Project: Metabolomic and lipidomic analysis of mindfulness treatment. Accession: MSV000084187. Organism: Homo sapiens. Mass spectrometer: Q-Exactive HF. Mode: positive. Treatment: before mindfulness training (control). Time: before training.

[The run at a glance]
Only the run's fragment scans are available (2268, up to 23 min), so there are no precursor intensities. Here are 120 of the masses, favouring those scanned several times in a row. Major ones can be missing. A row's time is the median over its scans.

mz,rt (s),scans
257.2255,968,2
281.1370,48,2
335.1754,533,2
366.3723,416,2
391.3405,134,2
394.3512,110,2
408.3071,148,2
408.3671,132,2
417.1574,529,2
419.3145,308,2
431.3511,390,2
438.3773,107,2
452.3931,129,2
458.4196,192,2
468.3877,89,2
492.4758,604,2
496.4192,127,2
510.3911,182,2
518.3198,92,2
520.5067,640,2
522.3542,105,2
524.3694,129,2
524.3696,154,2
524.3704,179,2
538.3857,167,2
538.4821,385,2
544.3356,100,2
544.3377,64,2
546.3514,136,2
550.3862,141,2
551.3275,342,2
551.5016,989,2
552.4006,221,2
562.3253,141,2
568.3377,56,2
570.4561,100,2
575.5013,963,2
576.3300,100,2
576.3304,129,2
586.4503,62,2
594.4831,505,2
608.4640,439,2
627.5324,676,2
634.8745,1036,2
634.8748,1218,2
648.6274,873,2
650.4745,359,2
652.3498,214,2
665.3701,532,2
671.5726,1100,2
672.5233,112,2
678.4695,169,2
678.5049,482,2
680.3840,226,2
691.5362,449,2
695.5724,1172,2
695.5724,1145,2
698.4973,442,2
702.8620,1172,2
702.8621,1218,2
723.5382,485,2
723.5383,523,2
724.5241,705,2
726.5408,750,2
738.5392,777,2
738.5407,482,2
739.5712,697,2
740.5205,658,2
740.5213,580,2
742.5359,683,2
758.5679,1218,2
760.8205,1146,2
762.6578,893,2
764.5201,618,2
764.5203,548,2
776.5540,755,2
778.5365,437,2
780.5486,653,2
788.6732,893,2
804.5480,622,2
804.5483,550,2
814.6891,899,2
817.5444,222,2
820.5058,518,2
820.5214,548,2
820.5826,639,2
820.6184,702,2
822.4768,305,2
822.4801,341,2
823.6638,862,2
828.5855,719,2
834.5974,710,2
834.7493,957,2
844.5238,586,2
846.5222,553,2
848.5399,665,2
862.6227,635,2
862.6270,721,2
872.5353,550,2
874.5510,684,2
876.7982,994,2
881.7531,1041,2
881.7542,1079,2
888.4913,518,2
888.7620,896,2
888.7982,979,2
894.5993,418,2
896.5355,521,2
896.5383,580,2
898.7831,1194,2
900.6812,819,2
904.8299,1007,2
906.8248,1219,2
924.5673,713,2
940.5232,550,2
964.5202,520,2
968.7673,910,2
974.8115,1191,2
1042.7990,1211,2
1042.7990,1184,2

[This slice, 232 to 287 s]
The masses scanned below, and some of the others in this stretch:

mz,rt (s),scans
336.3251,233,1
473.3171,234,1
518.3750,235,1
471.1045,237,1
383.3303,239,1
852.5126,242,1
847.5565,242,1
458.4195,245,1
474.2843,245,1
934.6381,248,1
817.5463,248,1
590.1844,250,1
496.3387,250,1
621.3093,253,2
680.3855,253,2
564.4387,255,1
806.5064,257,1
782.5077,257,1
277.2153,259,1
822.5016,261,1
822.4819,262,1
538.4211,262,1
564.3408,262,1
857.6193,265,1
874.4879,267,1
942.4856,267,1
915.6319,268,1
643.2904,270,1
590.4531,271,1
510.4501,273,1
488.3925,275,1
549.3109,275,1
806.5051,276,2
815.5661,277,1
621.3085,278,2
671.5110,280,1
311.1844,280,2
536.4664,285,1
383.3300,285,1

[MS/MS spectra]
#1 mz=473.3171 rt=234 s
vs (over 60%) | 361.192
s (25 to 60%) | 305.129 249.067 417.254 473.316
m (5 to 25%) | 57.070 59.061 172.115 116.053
Ion C29H46O3P+, likely [M+H]+ of C29H45O3P; structure open. (p = 0.90).
Assigned peaks:
- 57.070 C4H9+
- 249.067 C13H14O3P+
- 361.192 C21H30O3P+ (loss of C8H16)
- 417.254 C25H38O3P+ (loss of C4H8)
- 473.316 precursor
Candidates for C29H45O3P [M+H]+, with the chance of each:
- CC(C)(C)c1ccc(OP(C)(=O)Oc2ccc(C(C)(C)C)cc2C(C)(C)C)c(C(C)(C)C)c1: 25%
- bis(2,4-ditert-butylphenyl) methyl phosphite, COP(Oc1ccc(C(C)(C)C)cc1C(C)(C)C)Oc1ccc(C(C)(C)C)cc1C(C)(C)C: 14%
- Cc1cc(C(C)(C)C)c(OP(O)Oc2ccc(C(C)(C)C)cc2C(C)(C)C)c(C(C)(C)C)c1: 11%
- none of these: 50%

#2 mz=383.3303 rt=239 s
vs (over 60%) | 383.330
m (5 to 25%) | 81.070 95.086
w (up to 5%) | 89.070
Ion formula C27H43O+; adduct and structure open. (p = 0.92).
Assigned peaks:
- 81.070 C6H9+
- 95.086 C7H11+
- 383.330 precursor
Candidates, with the chance of each:
- 3,5-cholestadien-7-one, CC(C)CCCC(C)C1CCC2C3C(=O)C=C4C=CCCC4(C)C3CCC12C as [M+H]+: 40%
- CC(C)CCCC(C)C1CCC2C3C(C=O)=C4C=CCCC4(C)C3CCC12C as [M+H]+: 14%
- CC(C)CCCC(C)C1CCC2C3C(O)C4OC45CC(O)CCC5(C)C3CCC12C as [M+H-2H2O]+: 4%
- none of these: 42%

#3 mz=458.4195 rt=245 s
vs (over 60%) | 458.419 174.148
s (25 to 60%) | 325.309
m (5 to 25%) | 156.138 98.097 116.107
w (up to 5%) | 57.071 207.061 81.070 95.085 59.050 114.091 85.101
Ion C27H56NO4+, likely [M+H]+ of C27H55NO4; structure open. (p = 0.91). Class: Fatty Acyls.
Assigned peaks:
- 57.071 C4H9+
- 59.050 C3H7O+
- 81.070 C6H9+
- 85.101 C6H13+
- 95.085 C7H11+
- 98.097 C6H12N+
- 114.091 C6H12NO+
- 116.107 C6H14NO+
- 156.138 C9H18NO+
- 174.148 C9H20NO2+
- 458.419 precursor
Candidates for C27H55NO4 [M+H]+, with the chance of each:
- CCCCCCCCCCCCCCCCCC(=O)OC(C)CN(CC(C)O)CC(C)O (in silico): 10%
- none of these: 90%

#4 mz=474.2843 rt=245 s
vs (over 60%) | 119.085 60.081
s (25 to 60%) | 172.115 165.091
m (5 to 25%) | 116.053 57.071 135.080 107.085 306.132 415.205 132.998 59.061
Low-mass fragments fit 119.085 C9H11+, 107.085 C8H11+, 60.081 C3H10N+, 59.061 C2H7N2+, 57.071 C4H9+.

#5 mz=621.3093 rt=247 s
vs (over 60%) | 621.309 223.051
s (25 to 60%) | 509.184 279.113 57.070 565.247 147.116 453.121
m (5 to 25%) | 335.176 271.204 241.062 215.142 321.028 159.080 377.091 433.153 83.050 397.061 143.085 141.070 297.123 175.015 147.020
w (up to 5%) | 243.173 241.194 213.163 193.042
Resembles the [M+H]+ spectrum of Bis (2,4-di-tert-butylphenyl) pentaerythritol diphosphite (CC(C)(C)c1ccc(OP2OCC3(CO2)COP(Oc2ccc(C(C)(C)C)cc2C(C)(C)C)OC3)c(C(C)(C)C)c1, m/z 605.3155); the precursor differs by +O. 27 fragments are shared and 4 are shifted. Likely C33H50O7P2, observed as [M+H]+. The scaffold is a hypothesis.
Assigned peaks:
- 57.070 C4H9+
- 83.050 C5H7O+
- 141.070 C11H9+
- 143.085 C11H11+
- 147.020 C5H8O3P+
- 147.116 C11H15+
- 159.080 C11H11O+
- 175.015 C6H8O4P+
- 213.163 C16H21+
- 215.142 C15H19O+
- 223.051 C11H12O3P+
- 279.113 C8H25O6P2+
- 335.176 C12H33O6P2+
- 377.091 C15H23O7P2+
- 453.121 C21H27O7P2+ (loss of C12H24)
- 509.184 C25H35O7P2+ (loss of C8H16)
- 621.309 precursor

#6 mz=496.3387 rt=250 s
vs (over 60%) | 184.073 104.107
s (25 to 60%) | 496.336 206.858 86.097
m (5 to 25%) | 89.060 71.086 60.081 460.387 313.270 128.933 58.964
Lipid: LPC 16:0 (C24H50NO7P, [M+H]+). Branching and the place of the chain on the backbone are not determined.
Assigned peaks:
- 60.081 C3H10N+
- 71.086 C5H11+
- 86.097 C5H12N+
- 104.107 C5H14NO+
- 184.073 C5H15NO4P+
- 496.336 precursor

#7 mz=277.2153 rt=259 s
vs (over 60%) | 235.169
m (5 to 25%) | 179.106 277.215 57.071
Ion C18H29O2+, likely [M+H]+ of C18H28O2; structure open. (p = 0.97).
Assigned peaks:
- 57.071 C4H9+
- 179.106 C11H15O2+ (loss of C7H14)
- 235.169 C15H23O2+ (loss of C3H6)
- 277.215 precursor

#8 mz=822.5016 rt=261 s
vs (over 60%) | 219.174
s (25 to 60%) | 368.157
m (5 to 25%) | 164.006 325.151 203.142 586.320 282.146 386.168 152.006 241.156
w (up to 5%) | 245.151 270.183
Ion C48H69N3NaO7+, likely [M+Na]+ of C48H69N3O7; structure open. (p = 0.84).
Assigned peaks:
- 152.006 C3H3N3NaO3+
- 164.006 C4H3N3NaO3+
- 203.142 C14H19O+
- 219.174 C15H23O+
- 325.151 C17H22N2NaO3+
- 386.168 C18H25N3NaO5+
Candidates for C48H69N3O7 [M+Na]+, with the chance of each:
- CC(C)(C)c1cc(Cn2c(=O)n(Cc3cc(C(C)(C)C)c(O)c(C(C)(C)C)c3)c(=O)n(Cc3cc(C(C)(C)C)c(O)c(C(C)(C)CO)c3)c2=O)cc(C(C)(C)C)c1O (in silico): 7%
- CC(C)(C)c1cc(Cn2c(=O)n(Cc3cc(C(C)(C)C)c(O)c(C(C)(C)C)c3)c(=O)n(C(O)c3cc(C(C)(C)C)c(O)c(C(C)(C)C)c3)c2=O)cc(C(C)(C)C)c1O (in silico): 4%
- CC(C)(C)c1cc(Cn2c(=O)n(Cc3cc(C(C)(C)C)c(O)c(C(C)(C)C)c3)c(=O)n(Cc3cc(C(C)(C)C)c(O)c(C(C)(C)C)c3O)c2=O)cc(C(C)(C)C)c1O (in silico): 4%
- none of these: 85%

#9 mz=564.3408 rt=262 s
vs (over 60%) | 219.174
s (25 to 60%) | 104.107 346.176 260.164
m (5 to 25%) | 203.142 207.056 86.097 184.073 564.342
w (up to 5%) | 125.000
Low-mass fragments fit 104.107 C5H14NO+, 86.097 C5H12N+. Often a marker: 104.107 (choline); isomers are possible. Tentative formulas, best first: C33H46N3O5+, score 0.18.

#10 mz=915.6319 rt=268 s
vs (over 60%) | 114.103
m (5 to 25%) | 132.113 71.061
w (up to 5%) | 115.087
Low-mass fragments fit 132.113 C5H14N3O+, 114.103 C5H12N3+, 71.061 C3H7N2+.

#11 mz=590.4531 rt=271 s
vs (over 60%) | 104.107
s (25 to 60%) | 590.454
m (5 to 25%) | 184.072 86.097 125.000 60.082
A weak lead: LPC O-24:2, C32H64NO6P, [M+H]+. (p = 0.66).
Assigned peaks:
- 60.082 C3H10N+
- 86.097 C5H12N+
- 104.107 C5H14NO+
- 125.000 C2H6O4P+
- 590.454 precursor

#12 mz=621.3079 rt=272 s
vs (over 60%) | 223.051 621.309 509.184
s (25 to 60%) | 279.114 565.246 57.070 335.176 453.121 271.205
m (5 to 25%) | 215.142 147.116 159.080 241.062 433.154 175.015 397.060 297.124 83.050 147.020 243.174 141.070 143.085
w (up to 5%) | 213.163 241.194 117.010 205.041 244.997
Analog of Bis (2,4-di-tert-butylphenyl) pentaerythritol diphosphite (CC(C)(C)c1ccc(OP2OCC3(CO2)COP(Oc2ccc(C(C)(C)C)cc2C(C)(C)C)OC3)c(C(C)(C)C)c1); mass difference +15.9949, +O. (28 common, 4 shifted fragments) So [M+H]+ of C33H50O7P2. The scaffold is a hypothesis.
Assigned peaks:
- 57.070 C4H9+
- 83.050 C5H7O+
- 141.070 C11H9+
- 143.085 C11H11+
- 147.020 C5H8O3P+
- 147.116 C11H15+
- 159.080 C11H11O+
- 213.163 C16H21+
- 215.142 C15H19O+
- 223.051 C11H12O3P+
- 241.062 C11H14O4P+
- 243.174 C17H23O+
- 271.205 C19H27O+
- 279.114 C15H20O3P+
- 335.176 C12H33O6P2+
- 453.121 C21H27O7P2+ (loss of C12H24)
- 509.184 C25H35O7P2+ (loss of C8H16)
- 621.309 precursor

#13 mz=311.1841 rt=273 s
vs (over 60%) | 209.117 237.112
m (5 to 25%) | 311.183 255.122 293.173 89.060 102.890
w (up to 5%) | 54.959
Ion C17H27O5+, likely [M+H]+ of C17H26O5; structure open. (p = 0.82).
Assigned peaks:
- 209.117 C12H17O3+ (loss of C5H10O2)
- 237.112 C13H17O4+ (loss of C4H10O)
- 255.122 C13H19O5+ (loss of C4H8)
- 311.183 precursor

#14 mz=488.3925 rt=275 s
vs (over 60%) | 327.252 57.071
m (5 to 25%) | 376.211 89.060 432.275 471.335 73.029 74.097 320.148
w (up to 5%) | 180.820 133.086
Best ion formula, uncertain: C27H54NO6+.
Assigned peaks:
- 57.071 C4H9+
- 73.029 C3H5O2+
- 327.252 C19H35O4+ (loss of C8H19NO2)

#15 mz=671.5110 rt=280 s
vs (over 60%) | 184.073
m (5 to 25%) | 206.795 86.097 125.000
Fragments are those of a sphingomyelin. Mass fits SM 32:3;O2, C37H71N2O6P, as [M+H]+.
Assigned peaks:
- 86.097 C5H12N+
- 125.000 C2H6O4P+
- 184.073 C5H15NO4P+

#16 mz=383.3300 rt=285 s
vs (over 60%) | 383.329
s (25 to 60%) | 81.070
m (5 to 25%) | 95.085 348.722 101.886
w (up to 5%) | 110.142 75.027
Ion formula C27H43O+; adduct and structure open. (p = 0.91). Class: Steroids and steroid derivatives.
Assigned peaks:
- 81.070 C6H9+
- 95.085 C7H11+
- 383.329 precursor
Candidates for C27H42O [M+H]+, with the chance of each:
- 3,5-cholestadien-7-one, CC(C)CCCC(C)C1CCC2C3C(=O)C=C4C=CCCC4(C)C3CCC12C: 38%
- CC(C)CCCC(C)C1CCC2C3C(C=O)=C4C=CCCC4(C)C3CCC12C: 16%
- CC(C)CCCC(C)C1CCC2C3CC=C4C(=O)C=CCC4(C)C3CCC12C: 6%
- none of these: 40%

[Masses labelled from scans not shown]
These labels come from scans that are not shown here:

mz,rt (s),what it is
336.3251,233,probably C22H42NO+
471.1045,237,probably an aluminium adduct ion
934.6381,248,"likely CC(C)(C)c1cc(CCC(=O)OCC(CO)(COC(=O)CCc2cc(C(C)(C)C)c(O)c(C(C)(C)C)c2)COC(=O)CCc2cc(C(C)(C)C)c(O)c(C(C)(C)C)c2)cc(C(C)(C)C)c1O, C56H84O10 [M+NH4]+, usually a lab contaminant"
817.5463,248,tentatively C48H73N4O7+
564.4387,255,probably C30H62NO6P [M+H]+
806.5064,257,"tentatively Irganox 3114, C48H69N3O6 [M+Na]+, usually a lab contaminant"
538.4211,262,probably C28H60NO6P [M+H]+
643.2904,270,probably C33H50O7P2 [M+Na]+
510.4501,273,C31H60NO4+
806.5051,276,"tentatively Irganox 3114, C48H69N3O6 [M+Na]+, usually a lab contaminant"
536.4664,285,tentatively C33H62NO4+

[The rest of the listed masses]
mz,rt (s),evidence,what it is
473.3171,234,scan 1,probably C29H45O3P [M+H]+
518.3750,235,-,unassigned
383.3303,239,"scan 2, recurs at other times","C27H43O+ (perhaps background, or a peak's tail)"
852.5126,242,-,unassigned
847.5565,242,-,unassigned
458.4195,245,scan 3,probably C27H55NO4 [M+H]+
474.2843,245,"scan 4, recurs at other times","unassigned (perhaps background, or a peak's tail)"
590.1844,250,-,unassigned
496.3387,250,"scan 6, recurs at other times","LPC 16:0, C24H50NO7P [M+H]+ (perhaps background, or a peak's tail)"
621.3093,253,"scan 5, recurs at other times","probably C33H50O7P2 [M+H]+ (perhaps background, or a peak's tail)"
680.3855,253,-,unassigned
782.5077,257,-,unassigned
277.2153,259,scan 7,probably C18H28O2 [M+H]+
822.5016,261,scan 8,probably C48H69N3O7 [M+Na]+
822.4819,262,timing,"probably [M+K]+ of the molecule that gives 806.5064 (tentatively Irganox 3114), usually a lab contaminant"
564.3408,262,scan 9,unassigned
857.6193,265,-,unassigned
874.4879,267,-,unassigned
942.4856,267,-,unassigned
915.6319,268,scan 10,unassigned
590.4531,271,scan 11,"tentatively LPC O-24:2, C32H64NO6P [M+H]+"
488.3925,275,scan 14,tentatively C27H54NO6+
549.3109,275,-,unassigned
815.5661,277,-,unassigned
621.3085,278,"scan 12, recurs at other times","probably C33H50O7P2 [M+H]+ (perhaps background, or a peak's tail)"
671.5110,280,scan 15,"SM 32:3;O2, C37H71N2O6P [M+H]+"
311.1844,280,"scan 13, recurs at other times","probably C17H26O5 [M+H]+ (perhaps background, or a peak's tail)"
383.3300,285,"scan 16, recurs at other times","C27H43O+ (perhaps background, or a peak's tail)"

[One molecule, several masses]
- At 257 s, 2 masses probably come from one molecule, tentatively Irganox 3114 (C48H69N3O6), usually a lab contaminant: 806.5064 [M+Na]+ and 822.4819 [M+K]+.